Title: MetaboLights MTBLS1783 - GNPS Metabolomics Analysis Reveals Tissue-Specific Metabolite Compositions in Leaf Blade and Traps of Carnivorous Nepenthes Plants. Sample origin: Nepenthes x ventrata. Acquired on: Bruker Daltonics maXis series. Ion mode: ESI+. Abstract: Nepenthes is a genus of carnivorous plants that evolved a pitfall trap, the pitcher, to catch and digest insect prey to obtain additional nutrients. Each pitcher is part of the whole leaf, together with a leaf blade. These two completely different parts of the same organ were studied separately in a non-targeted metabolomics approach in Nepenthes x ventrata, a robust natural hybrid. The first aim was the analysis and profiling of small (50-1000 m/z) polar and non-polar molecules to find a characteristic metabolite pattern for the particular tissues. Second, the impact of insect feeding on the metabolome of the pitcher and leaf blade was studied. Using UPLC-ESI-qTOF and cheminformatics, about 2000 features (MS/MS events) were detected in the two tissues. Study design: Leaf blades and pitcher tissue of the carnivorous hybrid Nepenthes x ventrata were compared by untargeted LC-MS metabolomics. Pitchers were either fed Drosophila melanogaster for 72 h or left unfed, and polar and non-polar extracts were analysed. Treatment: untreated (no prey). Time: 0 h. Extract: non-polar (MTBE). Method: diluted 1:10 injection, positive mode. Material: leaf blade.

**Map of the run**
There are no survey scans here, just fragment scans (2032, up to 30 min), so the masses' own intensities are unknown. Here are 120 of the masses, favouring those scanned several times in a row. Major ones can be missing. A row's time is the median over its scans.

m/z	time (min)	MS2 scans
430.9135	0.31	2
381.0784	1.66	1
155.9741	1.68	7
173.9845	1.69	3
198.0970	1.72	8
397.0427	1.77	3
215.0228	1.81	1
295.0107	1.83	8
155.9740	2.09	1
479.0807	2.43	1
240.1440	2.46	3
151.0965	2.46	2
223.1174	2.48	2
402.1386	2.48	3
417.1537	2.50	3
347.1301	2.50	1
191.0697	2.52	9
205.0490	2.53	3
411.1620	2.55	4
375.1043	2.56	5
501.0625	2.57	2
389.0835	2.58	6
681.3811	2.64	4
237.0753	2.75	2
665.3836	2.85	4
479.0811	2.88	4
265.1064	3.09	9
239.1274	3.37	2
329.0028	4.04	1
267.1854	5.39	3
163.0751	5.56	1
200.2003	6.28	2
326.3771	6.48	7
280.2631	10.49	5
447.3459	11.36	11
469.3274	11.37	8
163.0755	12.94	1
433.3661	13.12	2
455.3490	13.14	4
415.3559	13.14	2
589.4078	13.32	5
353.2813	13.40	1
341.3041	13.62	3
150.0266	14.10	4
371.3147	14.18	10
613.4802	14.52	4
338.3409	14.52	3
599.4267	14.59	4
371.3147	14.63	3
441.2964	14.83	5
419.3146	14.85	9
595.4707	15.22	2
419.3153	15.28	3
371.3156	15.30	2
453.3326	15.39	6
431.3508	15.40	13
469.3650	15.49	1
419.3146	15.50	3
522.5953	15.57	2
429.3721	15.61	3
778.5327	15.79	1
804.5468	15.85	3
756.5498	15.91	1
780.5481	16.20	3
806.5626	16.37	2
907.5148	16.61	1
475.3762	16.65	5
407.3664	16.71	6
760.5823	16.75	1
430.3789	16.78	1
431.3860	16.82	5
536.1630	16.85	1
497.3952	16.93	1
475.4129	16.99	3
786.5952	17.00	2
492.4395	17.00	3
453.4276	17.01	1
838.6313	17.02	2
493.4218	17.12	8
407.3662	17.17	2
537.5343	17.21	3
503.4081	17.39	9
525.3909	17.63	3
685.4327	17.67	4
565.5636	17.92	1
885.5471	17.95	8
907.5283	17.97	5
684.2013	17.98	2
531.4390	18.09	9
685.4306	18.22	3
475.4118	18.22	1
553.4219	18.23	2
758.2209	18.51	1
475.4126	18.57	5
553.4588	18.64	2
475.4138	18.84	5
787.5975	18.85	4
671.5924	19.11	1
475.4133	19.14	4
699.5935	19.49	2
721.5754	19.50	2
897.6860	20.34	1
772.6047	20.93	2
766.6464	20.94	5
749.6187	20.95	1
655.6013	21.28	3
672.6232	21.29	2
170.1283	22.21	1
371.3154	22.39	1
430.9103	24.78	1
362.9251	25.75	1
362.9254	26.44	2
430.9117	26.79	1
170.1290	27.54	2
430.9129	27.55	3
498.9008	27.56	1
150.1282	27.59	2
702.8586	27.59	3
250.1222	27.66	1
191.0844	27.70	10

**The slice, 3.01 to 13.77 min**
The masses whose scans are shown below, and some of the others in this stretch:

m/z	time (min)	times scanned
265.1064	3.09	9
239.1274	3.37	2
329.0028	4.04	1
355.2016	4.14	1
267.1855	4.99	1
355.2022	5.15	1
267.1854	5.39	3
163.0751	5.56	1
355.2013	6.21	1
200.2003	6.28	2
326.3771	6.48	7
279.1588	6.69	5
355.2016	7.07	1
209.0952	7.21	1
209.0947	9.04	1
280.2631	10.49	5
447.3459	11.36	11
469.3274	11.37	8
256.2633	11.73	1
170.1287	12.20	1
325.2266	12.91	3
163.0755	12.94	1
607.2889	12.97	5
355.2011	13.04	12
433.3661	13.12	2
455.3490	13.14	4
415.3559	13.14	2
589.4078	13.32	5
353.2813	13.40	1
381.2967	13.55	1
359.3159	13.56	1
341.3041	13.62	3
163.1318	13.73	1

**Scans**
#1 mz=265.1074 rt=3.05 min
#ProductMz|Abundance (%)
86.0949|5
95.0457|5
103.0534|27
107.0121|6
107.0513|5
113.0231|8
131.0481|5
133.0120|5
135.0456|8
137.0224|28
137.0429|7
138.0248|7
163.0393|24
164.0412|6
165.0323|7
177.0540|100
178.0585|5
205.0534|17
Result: Ion C14H17O5+, likely [M+H]+ of C14H16O5; structure open. Confidence 0.94.
Fragment ions: 177.0540 C10H9O3+ (loss of C4H8O2); 163.0393 C9H7O3+ (loss of C5H10O2); 137.0224 C7H5O3+ (loss of C7H12O2); 133.0120 C4H5O5+ (loss of C10H12); 131.0481 C9H7O+ (loss of C5H10O4); 113.0231 C5H5O3+ (loss of C9H12O2); 103.0534 C8H7+ (loss of C6H10O5)

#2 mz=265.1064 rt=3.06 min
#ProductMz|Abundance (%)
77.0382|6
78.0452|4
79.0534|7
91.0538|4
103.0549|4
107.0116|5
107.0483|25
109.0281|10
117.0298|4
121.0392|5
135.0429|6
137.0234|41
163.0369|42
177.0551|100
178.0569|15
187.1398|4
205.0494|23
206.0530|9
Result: Ion C14H17O5+, likely [M+H]+ of C14H16O5; structure open. Confidence 0.96.
Fragment ions: 205.0494 C11H9O4+ (loss of C3H8O); 177.0551 C10H9O3+ (loss of C4H8O2); 137.0234 C7H5O3+ (loss of C7H12O2); 135.0429 C8H7O2+ (loss of C6H10O3); 109.0281 C6H5O2+ (loss of C8H12O3); 107.0483 C7H7O+ (loss of C7H10O4); 103.0549 C8H7+ (loss of C6H10O5); 91.0538 C7H7+ (loss of C7H10O5); 79.0534 C6H7+ (loss of C8H10O5); 77.0382 C6H5+ (loss of C8H12O5)

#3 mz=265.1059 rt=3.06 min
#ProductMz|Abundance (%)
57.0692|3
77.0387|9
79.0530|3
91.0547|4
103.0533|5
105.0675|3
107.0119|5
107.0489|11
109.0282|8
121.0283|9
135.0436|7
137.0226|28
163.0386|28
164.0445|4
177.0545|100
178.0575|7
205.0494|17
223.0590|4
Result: Ion C14H17O5+, likely [M+H]+ of C14H16O5; structure open. Confidence 0.97.
Fragment ions: 205.0494 C11H9O4+ (loss of C3H8O); 177.0545 C10H9O3+ (loss of C4H8O2); 163.0386 C9H7O3+ (loss of C5H10O2); 137.0226 C7H5O3+ (loss of C7H12O2); 135.0436 C8H7O2+ (loss of C6H10O3); 121.0283 C7H5O2+ (loss of C7H12O3); 109.0282 C6H5O2+ (loss of C8H12O3); 107.0489 C7H7O+ (loss of C7H10O4); 103.0533 C8H7+ (loss of C6H10O5); 91.0547 C7H7+ (loss of C7H10O5); 77.0387 C6H5+ (loss of C8H12O5)

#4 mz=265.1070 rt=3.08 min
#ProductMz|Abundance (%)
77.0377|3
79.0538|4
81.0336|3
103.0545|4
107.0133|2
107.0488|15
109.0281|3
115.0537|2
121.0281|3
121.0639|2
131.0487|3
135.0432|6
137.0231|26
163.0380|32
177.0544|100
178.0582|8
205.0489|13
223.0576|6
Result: Ion C14H17O5+, likely [M+H]+ of C14H16O5; structure open. Confidence 0.98.
Fragment ions: 205.0489 C11H9O4+ (loss of C3H8O); 177.0544 C10H9O3+ (loss of C4H8O2); 163.0380 C9H7O3+ (loss of C5H10O2); 137.0231 C7H5O3+ (loss of C7H12O2); 135.0432 C8H7O2+ (loss of C6H10O3); 107.0488 C7H7O+ (loss of C7H10O4); 103.0545 C8H7+ (loss of C6H10O5); 79.0538 C6H7+ (loss of C8H10O5)

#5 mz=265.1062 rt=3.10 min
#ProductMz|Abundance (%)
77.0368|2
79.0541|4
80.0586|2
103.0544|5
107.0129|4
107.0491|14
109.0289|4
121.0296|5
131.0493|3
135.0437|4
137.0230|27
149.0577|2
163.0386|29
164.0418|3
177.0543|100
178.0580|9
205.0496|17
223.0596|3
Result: Ion C14H17O5+, likely [M+H]+ of C14H16O5; structure open. Confidence 0.98.
Fragment ions: 205.0496 C11H9O4+ (loss of C3H8O); 177.0543 C10H9O3+ (loss of C4H8O2); 163.0386 C9H7O3+ (loss of C5H10O2); 137.0230 C7H5O3+ (loss of C7H12O2); 135.0437 C8H7O2+ (loss of C6H10O3); 107.0491 C7H7O+ (loss of C7H10O4); 103.0544 C8H7+ (loss of C6H10O5); 79.0541 C6H7+ (loss of C8H10O5)

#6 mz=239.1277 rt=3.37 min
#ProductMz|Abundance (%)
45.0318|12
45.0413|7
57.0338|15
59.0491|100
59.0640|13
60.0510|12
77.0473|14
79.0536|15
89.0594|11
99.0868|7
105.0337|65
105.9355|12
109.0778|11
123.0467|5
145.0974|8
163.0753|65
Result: Ion C13H19O4+, likely [M+H]+ of C13H18O4; structure open. Confidence 0.94. Class: Benzene and substituted derivatives.
Fragment ions: 163.0753 C10H11O2+ (loss of C3H8O2); 105.0337 C7H5O+ (loss of C6H14O3); 89.0594 C4H9O2+ (loss of C9H10O2); 79.0536 C6H7+ (loss of C7H12O4); 59.0491 C3H7O+ (loss of C10H12O3); 57.0338 C3H5O+ (loss of C10H14O3)

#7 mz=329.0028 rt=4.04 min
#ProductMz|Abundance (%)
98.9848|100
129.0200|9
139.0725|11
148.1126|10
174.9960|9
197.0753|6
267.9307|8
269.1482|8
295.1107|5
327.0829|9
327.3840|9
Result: Ion C10H14KN2O4S2+, likely [M+K]+ of C10H14N2O4S2; structure open. Confidence 0.87. Class: Benzene and substituted derivatives. This scan alone may not settle the call.
Fragment ions: 197.0753 C9H13N2OS+ (loss of CHKO3S); 148.1126 C10H14N+ (loss of KNO4S2); 98.9848 C2H4KO2+

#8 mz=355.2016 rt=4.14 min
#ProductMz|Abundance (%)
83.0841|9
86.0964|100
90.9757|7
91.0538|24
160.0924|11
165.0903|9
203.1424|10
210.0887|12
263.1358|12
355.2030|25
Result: By mass alone: 91.0538 C7H7+, 86.0964 C5H12N+, 83.0841 C6H11+.

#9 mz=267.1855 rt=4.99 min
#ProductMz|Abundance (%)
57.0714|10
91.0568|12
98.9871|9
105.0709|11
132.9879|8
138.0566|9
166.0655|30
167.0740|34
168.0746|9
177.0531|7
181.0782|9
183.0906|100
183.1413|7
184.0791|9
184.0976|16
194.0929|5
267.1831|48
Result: Ion C18H23N2+, likely [M+H]+ of C18H22N2; structure open. This scan alone may not settle the call. Confidence 0.88.
Fragment ions: 267.1831 C18H23N2+ precursor; 184.0976 C12H12N2+•; 183.0906 C12H11N2+ (loss of C6H12); 166.0655 C12H8N+ (loss of C6H15N)

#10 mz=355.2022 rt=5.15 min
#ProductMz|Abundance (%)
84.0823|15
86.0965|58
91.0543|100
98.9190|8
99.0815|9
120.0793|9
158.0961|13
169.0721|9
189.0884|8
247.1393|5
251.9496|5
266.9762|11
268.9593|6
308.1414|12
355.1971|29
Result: Ion formula probably C21H27N2O3+. This scan alone may not settle the call. Confidence 0.90.
Fragment ions: 355.1971 C21H27N2O3+ precursor; 308.1414 C20H20O3+•; 158.0961 C11H12N+ (loss of C10H15NO3); 120.0793 C8H10N+; 91.0543 C7H7+; 86.0965 C5H12N+

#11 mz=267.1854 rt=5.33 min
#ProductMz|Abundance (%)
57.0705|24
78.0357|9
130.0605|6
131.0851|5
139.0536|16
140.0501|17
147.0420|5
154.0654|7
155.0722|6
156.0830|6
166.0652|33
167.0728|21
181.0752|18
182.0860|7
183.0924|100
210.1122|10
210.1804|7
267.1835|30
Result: Ion C18H23N2+, likely [M+H]+ of C18H22N2; structure open. Confidence 0.81.
Fragment ions: 267.1835 C18H23N2+ precursor; 183.0924 C12H11N2+ (loss of C6H12); 181.0752 C12H9N2+ (loss of C6H14); 167.0728 C12H9N+•; 166.0652 C12H8N+ (loss of C6H15N); 154.0654 C11H8N+ (loss of C7H15N); 140.0501 C10H6N+ (loss of C8H17N); 139.0536 C11H7+ (loss of C7H16N2); 131.0851 C10H11+ (loss of C8H12N2); 57.0705 C4H9+
Possible structures for C18H22N2 [M+H]+ (probability): CC(C)CC(C)N=C1C=CC(=Nc2ccccc2)C=C1 (10%); N,N-di(propan-2-yl)-9H-carbazol-1-amine, CC(C)N(c1cccc2c1[nH]c1ccccc12)C(C)C (6%); not listed (84%)

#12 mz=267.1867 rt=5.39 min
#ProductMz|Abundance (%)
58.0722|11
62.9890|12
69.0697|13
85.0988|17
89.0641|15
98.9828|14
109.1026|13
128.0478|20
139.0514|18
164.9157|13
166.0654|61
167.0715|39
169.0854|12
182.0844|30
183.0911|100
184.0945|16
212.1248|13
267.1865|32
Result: Ion C18H23N2+, likely [M+H]+ of C18H22N2; structure open. This scan alone may not settle the call. Confidence 0.86.
Fragment ions: 267.1865 C18H23N2+ precursor; 183.0911 C12H11N2+ (loss of C6H12); 182.0844 C12H10N2+•; 167.0715 C12H9N+•; 166.0654 C12H8N+ (loss of C6H15N); 69.0697 C5H9+ (loss of C13H14N2)

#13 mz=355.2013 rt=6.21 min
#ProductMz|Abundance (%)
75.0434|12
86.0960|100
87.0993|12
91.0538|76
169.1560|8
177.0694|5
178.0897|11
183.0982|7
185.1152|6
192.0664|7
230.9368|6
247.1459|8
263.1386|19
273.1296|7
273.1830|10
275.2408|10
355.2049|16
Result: Ion formula probably C21H27N2O3+. This scan alone may not settle the call. Confidence 0.79.
Fragment ions: 355.2049 C21H27N2O3+ precursor; 273.1830 C18H25O2+ (loss of C3H2N2O); 263.1386 C14H19N2O3+ (loss of C7H8); 247.1459 C19H19+ (loss of C2H8N2O3); 192.0664 C10H10NO3+ (loss of C11H17N); 177.0694 C14H9+ (loss of C7H18N2O3); 91.0538 C7H7+; 86.0960 C5H12N+; 75.0434 C3H7O2+

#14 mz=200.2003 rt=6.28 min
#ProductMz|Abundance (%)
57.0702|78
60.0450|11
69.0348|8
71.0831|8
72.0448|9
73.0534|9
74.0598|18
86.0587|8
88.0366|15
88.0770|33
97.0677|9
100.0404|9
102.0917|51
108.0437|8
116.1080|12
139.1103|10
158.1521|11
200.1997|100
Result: Ion C12H26NO+, likely [M+H]+ of C12H25NO; structure open. Confidence 0.91.
Fragment ions: 200.1997 C12H26NO+ precursor; 102.0917 C5H12NO+ (loss of C7H14); 86.0587 C4H8NO+ (loss of C8H18); 74.0598 C3H8NO+ (loss of C9H18); 72.0448 C3H6NO+ (loss of C9H20); 60.0450 C2H6NO+ (loss of C10H20); 57.0702 C4H9+ (loss of C8H17NO)
Possible structures for C12H25NO [M+H]+ (probability): Dodecanamide, CCCCCCCCCCCC(N)=O (36%); N,N-Dimethyldecanamide, CCCCCCCCCC(=O)N(C)C (6%); not listed (58%)

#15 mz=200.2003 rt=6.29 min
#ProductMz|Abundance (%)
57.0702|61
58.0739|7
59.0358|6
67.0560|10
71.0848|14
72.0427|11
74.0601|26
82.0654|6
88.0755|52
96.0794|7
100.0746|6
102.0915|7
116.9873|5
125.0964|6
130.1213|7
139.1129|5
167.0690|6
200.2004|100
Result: Ion C12H26NO+, likely [M+H]+ of C12H25NO; structure open. Confidence 1.00.
Fragment ions: 200.2004 C12H26NO+ precursor; 130.1213 C7H16NO+ (loss of C5H10); 102.0915 C5H12NO+ (loss of C7H14); 100.0746 C5H10NO+ (loss of C7H16); 96.0794 C6H10N+; 88.0755 C4H10NO+ (loss of C8H16); 82.0654 C5H8N+; 74.0601 C3H8NO+ (loss of C9H18); 71.0848 C5H11+ (loss of C7H15NO); 57.0702 C4H9+ (loss of C8H17NO)
Possible structures for C12H25NO [M+H]+ (probability): Dodecanamide, CCCCCCCCCCCC(N)=O (47%); not listed (53%)

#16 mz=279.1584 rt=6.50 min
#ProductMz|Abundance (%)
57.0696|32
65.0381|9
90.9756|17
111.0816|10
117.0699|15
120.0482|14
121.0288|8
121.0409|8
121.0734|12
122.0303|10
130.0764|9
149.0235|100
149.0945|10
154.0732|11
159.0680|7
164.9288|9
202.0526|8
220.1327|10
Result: Ion C16H23O4+, likely [M+H]+ of C16H22O4; structure open. Confidence 0.92. Class: Benzene and substituted derivatives.
Fragment ions: 149.0235 C8H5O3+ (loss of C8H18O); 121.0288 C7H5O2+ (loss of C9H18O2); 117.0699 C9H9+ (loss of C7H14O4); 65.0381 C5H5+; 57.0696 C4H9+
Possible structures for C16H22O4 [M+H]+ (probability): Dibutyl phthalate, CCCCOC(=O)c1ccccc1C(=O)OCCCC (19%); Diisobutyl phthalate, CC(C)COC(=O)c1ccccc1C(=O)OCC(C)C (5%); Butyl isobutyl phthalate, CCCCOC(=O)c1ccccc1C(=O)OCC(C)C (5%); not listed (71%)

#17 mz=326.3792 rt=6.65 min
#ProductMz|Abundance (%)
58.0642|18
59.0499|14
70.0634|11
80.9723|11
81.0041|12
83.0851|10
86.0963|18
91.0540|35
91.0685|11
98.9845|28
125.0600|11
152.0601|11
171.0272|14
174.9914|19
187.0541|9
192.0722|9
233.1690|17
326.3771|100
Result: Composition C22H48N+; not identified further. This scan alone may not settle the call.

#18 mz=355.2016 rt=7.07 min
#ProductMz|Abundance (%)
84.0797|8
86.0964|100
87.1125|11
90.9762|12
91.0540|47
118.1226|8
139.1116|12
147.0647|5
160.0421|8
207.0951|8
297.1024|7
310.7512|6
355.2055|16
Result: Composition C21H27N2O3+; not identified further. This scan alone may not settle the call. Confidence 0.91.
Fragment ions: 139.1116 C9H15O+; 118.1226 C6H16NO+; 91.0540 C7H7+; 86.0964 C5H12N+; 84.0797 C5H10N+

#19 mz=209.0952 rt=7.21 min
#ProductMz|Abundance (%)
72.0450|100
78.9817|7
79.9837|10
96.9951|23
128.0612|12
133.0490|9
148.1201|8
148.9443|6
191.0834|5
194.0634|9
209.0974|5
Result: Ion formula probably C7H17N2O3S+. Confidence 0.69.
Fragment ions: 209.0974 C7H17N2O3S+ precursor; 191.0834 C7H15N2O2S+ (loss of H2O); 96.9951 CH5O3S+ (loss of C6H12N2); 72.0450 C3H6NO+ (loss of C4H11NO2S)

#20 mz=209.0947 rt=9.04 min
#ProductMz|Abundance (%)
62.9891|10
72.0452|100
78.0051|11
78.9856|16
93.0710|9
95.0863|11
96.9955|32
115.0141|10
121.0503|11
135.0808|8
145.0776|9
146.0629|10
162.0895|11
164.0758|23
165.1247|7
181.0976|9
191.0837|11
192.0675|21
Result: Ion formula probably C7H17N2O3S+. Confidence 0.72.
Fragment ions: 192.0675 C7H14NO3S+ (loss of NH3); 191.0837 C7H15N2O2S+ (loss of H2O); 146.0629 C6H12NOS+ (loss of CH5NO2); 96.9955 CH5O3S+ (loss of C6H12N2); 95.0863 C7H11+; 78.9856 CH3O2S+ (loss of C6H14N2O); 72.0452 C3H6NO+ (loss of C4H11NO2S); 62.9891 CH3OS+ (loss of C6H14N2O2)

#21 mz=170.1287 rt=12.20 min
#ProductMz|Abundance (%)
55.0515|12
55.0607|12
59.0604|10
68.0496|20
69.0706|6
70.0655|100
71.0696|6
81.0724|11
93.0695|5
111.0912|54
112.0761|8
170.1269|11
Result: Ion C8H16N3O+, likely [M+H]+ of C8H15N3O; structure open. Confidence 0.81.
Fragment ions: 170.1269 C8H16N3O+ precursor; 112.0761 C6H10NO+ (loss of C2H6N2); 111.0912 C6H11N2+ (loss of C2H5NO); 93.0695 C7H9+ (loss of CH7N3O); 70.0655 C4H8N+ (loss of C4H8N2O); 69.0706 C5H9+ (loss of C3H7N3O); 68.0496 C4H6N+ (loss of C4H10N2O); 59.0604 C2H7N2+ (loss of C6H9NO)

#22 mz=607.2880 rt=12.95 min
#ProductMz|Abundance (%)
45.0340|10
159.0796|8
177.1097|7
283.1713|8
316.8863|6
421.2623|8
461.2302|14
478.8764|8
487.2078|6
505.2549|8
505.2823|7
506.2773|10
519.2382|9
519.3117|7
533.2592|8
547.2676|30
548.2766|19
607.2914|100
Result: Ion formula probably C36H39N4O5+. This scan alone may not settle the call. Confidence 0.80.
Fragment ions: 607.2914 C36H39N4O5+ precursor; 547.2676 C34H35N4O3+ (loss of C2H4O2); 519.3117 C34H39N4O+ (loss of C2O4); 519.2382 C32H31N4O3+ (loss of C4H8O2); 506.2773 C33H36N3O2+ (loss of C3H3NO3); 487.2078 C28H29N3O5+•; 421.2623 C30H33N2+ (loss of C6H6N2O5); 159.0796 C11H11O+; 45.0340 C2H5O+

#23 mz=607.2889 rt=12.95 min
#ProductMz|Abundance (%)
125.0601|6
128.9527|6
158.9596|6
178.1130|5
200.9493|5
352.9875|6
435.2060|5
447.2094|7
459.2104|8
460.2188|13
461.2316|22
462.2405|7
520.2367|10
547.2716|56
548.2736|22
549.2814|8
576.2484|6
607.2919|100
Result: Ion formula probably C36H39N4O5+. This scan alone may not settle the call. Confidence 0.81.
Fragment ions: 607.2919 C36H39N4O5+ precursor; 576.2484 C35H34N3O5+ (loss of CH5N); 549.2814 C34H37N4O3+ (loss of C2H2O2); 547.2716 C34H35N4O3+ (loss of C2H4O2); 460.2188 C27H30N3O4+ (loss of C9H9NO); 435.2060 C29H27N2O2+ (loss of C7H12N2O3); 125.0601 C7H9O2+

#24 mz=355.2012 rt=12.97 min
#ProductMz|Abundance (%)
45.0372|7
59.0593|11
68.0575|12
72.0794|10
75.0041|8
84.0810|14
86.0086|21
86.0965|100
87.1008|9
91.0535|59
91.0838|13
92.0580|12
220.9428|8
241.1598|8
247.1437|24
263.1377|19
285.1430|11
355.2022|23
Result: Composition C21H27N2O3+; not identified further. This scan alone may not settle the call. Confidence 0.93.
Fragment ions: 355.2022 C21H27N2O3+ precursor; 263.1377 C14H19N2O3+ (loss of C7H8); 247.1437 C14H19N2O2+ (loss of C7H8O); 241.1598 C17H21O+ (loss of C4H6N2O2); 91.0535 C7H7+; 86.0965 C5H12N+; 84.0810 C5H10N+; 72.0794 C4H10N+; 59.0593 C2H7N2+

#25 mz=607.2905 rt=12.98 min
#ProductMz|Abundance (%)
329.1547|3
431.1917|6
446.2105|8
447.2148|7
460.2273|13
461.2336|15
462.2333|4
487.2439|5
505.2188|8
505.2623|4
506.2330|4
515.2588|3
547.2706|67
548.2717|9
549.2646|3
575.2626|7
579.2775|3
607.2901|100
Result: Ion formula probably C36H39N4O5+. Confidence 0.57.
Fragment ions: 607.2901 C36H39N4O5+ precursor; 575.2626 C35H35N4O4+ (loss of CH4O); 547.2706 C34H35N4O3+ (loss of C2H4O2); 506.2330 C33H32NO4+ (loss of C3H7N3O); 505.2623 C32H33N4O2+ (loss of C4H6O3); 505.2188 C31H29N4O3+ (loss of C5H10O2); 487.2439 C31H35O5+ (loss of C5H4N4); 461.2336 C30H29N4O+ (loss of C6H10O4); 460.2273 C32H30NO2+ (loss of C4H9N3O3); 446.2105 C31H28NO2+ (loss of C5H11N3O3); 329.1547 C23H21O2+

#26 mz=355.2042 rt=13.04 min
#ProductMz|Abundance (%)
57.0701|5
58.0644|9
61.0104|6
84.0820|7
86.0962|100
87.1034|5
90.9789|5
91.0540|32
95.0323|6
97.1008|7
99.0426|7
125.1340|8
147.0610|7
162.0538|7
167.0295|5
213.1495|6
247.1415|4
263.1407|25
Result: By mass alone: 97.1008 C7H13+, 91.0540 C7H7+, 86.0962 C5H12N+, 58.0644 C3H8N+, 57.0701 C4H9+.

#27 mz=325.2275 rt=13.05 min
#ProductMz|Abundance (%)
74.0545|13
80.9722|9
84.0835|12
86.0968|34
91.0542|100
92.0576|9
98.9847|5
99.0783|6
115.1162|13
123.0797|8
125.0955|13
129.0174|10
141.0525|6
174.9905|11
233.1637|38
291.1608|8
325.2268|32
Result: [M]+ of C21H29N2O, probably Denatonium, CC[N+](CC)(CC(=O)Nc1c(C)cccc1C)Cc1ccccc1. Confidence 0.86. Class: Carboxylic acids and derivatives.
Fragment ions: 325.2268 C21H29N2O+ precursor; 233.1637 C14H21N2O+ (loss of C7H8); 125.0955 C8H13O+; 123.0797 C8H11O+; 91.0542 C7H7+ benzyl/tropylium; 86.0968 C5H12N+
Possible structures for C21H29N2O [M]+ (probability): Denatonium, CC[N+](CC)(CC(=O)Nc1c(C)cccc1C)Cc1ccccc1 (86%); not listed (14%)

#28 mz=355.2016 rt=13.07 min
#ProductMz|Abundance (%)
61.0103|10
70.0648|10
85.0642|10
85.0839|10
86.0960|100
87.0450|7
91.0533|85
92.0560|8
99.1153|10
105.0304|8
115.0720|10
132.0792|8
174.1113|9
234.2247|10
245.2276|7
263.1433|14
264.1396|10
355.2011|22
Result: Ion formula probably C21H27N2O3+. Confidence 0.79.
Fragment ions: 355.2011 C21H27N2O3+ precursor; 264.1396 C18H18NO+ (loss of C3H9NO2); 263.1433 C19H19O+ (loss of C2H8N2O2); 174.1113 C8H16NO3+ (loss of C13H11N); 105.0304 C2H5N2O3+; 91.0533 C7H7+; 87.0450 C4H7O2+; 86.0960 C5H12N+; 85.0642 C5H9O+; 70.0648 C4H8N+

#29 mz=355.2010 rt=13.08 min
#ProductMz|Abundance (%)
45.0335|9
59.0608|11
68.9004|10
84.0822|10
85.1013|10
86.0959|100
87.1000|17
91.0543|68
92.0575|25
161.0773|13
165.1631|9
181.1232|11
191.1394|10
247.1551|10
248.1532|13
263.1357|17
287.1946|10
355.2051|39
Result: Ion formula probably C21H27N2O3+. This scan alone may not settle the call. Confidence 0.81.
Fragment ions: 248.1532 C14H20N2O2+•; 191.1394 C8H19N2O3+ (loss of C13H8); 181.1232 C11H17O2+ (loss of C10H10N2O); 165.1631 C12H21+ (loss of C9H6N2O3); 91.0543 C7H7+; 86.0959 C5H12N+; 85.1013 C6H13+; 59.0608 C2H7N2+; 45.0335 C2H5O+

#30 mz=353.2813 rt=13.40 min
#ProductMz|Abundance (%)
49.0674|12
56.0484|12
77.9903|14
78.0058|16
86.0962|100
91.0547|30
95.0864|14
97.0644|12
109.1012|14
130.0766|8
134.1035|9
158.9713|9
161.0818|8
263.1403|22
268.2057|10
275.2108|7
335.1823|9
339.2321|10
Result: Ranked ion formulas (unconfirmed): C20H37N2O3+, score 0.08. By mass alone: 109.1012 C8H13+, 95.0864 C7H11+, 91.0547 C7H7+, 86.0962 C5H12N+, 56.0484 C3H6N+.

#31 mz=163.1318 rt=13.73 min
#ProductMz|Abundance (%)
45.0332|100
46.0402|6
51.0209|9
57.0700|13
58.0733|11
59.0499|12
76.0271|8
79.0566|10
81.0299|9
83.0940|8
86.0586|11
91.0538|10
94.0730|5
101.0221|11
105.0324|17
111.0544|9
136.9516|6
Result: Ion formula probably C8H19O3+. Confidence 0.63.
Fragment ions: 59.0499 C3H7O+ (loss of C5H12O2); 57.0700 C4H9+ (loss of C4H10O3); 45.0332 C2H5O+ (loss of C6H14O2)

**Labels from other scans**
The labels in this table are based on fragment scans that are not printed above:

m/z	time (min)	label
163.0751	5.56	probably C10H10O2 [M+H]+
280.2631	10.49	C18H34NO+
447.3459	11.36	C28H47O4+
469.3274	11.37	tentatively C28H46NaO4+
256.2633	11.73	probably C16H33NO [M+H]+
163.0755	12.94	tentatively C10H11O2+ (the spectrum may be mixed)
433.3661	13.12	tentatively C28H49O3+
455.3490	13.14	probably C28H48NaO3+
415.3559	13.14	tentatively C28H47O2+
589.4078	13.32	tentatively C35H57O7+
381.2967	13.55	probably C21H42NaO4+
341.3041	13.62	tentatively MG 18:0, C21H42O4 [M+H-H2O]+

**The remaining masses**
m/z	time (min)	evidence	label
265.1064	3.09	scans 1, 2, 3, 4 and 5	probably C14H16O5 [M+H]+
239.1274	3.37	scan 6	probably C13H18O4 [M+H]+
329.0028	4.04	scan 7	probably C10H14N2O4S2 [M+K]+
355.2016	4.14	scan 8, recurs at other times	unlabelled (perhaps background, or a peak's tail)
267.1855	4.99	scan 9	probably C18H22N2 [M+H]+
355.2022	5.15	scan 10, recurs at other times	tentatively C21H27N2O3+ (perhaps background, or a peak's tail)
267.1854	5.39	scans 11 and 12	probably C18H22N2 [M+H]+
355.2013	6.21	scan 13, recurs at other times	tentatively C21H27N2O3+ (perhaps background, or a peak's tail)
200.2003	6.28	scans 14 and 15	probably C12H25NO [M+H]+
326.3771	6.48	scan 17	probably C22H48N+
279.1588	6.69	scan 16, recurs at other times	probably C16H22O4 [M+H]+ (perhaps background, or a peak's tail)
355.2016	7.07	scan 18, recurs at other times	probably C21H27N2O3+ (perhaps background, or a peak's tail)
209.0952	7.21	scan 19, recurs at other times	tentatively C7H17N2O3S+ (perhaps background, or a peak's tail)
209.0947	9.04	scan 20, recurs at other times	tentatively C7H17N2O3S+ (perhaps background, or a peak's tail)
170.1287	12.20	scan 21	probably C8H15N3O [M+H]+
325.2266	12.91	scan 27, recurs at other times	likely Denatonium, C21H29N2O [M]+, usually a lab contaminant (perhaps background, or a peak's tail)
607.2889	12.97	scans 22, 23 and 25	tentatively C36H39N4O5+
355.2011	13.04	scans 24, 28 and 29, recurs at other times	probably C21H27N2O3+ (perhaps background, or a peak's tail)
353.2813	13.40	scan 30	unlabelled
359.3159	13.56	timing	probably [M+H]+ of the molecule that gives 341.3041 (tentatively MG 18:0)
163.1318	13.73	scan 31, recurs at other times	tentatively C8H19O3+ (perhaps background, or a peak's tail)

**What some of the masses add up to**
- At 13.62 min, 2 masses probably come from one molecule, tentatively MG 18:0 (C21H42O4): 341.3041 [M+H-H2O]+ and 359.3159 [M+H]+.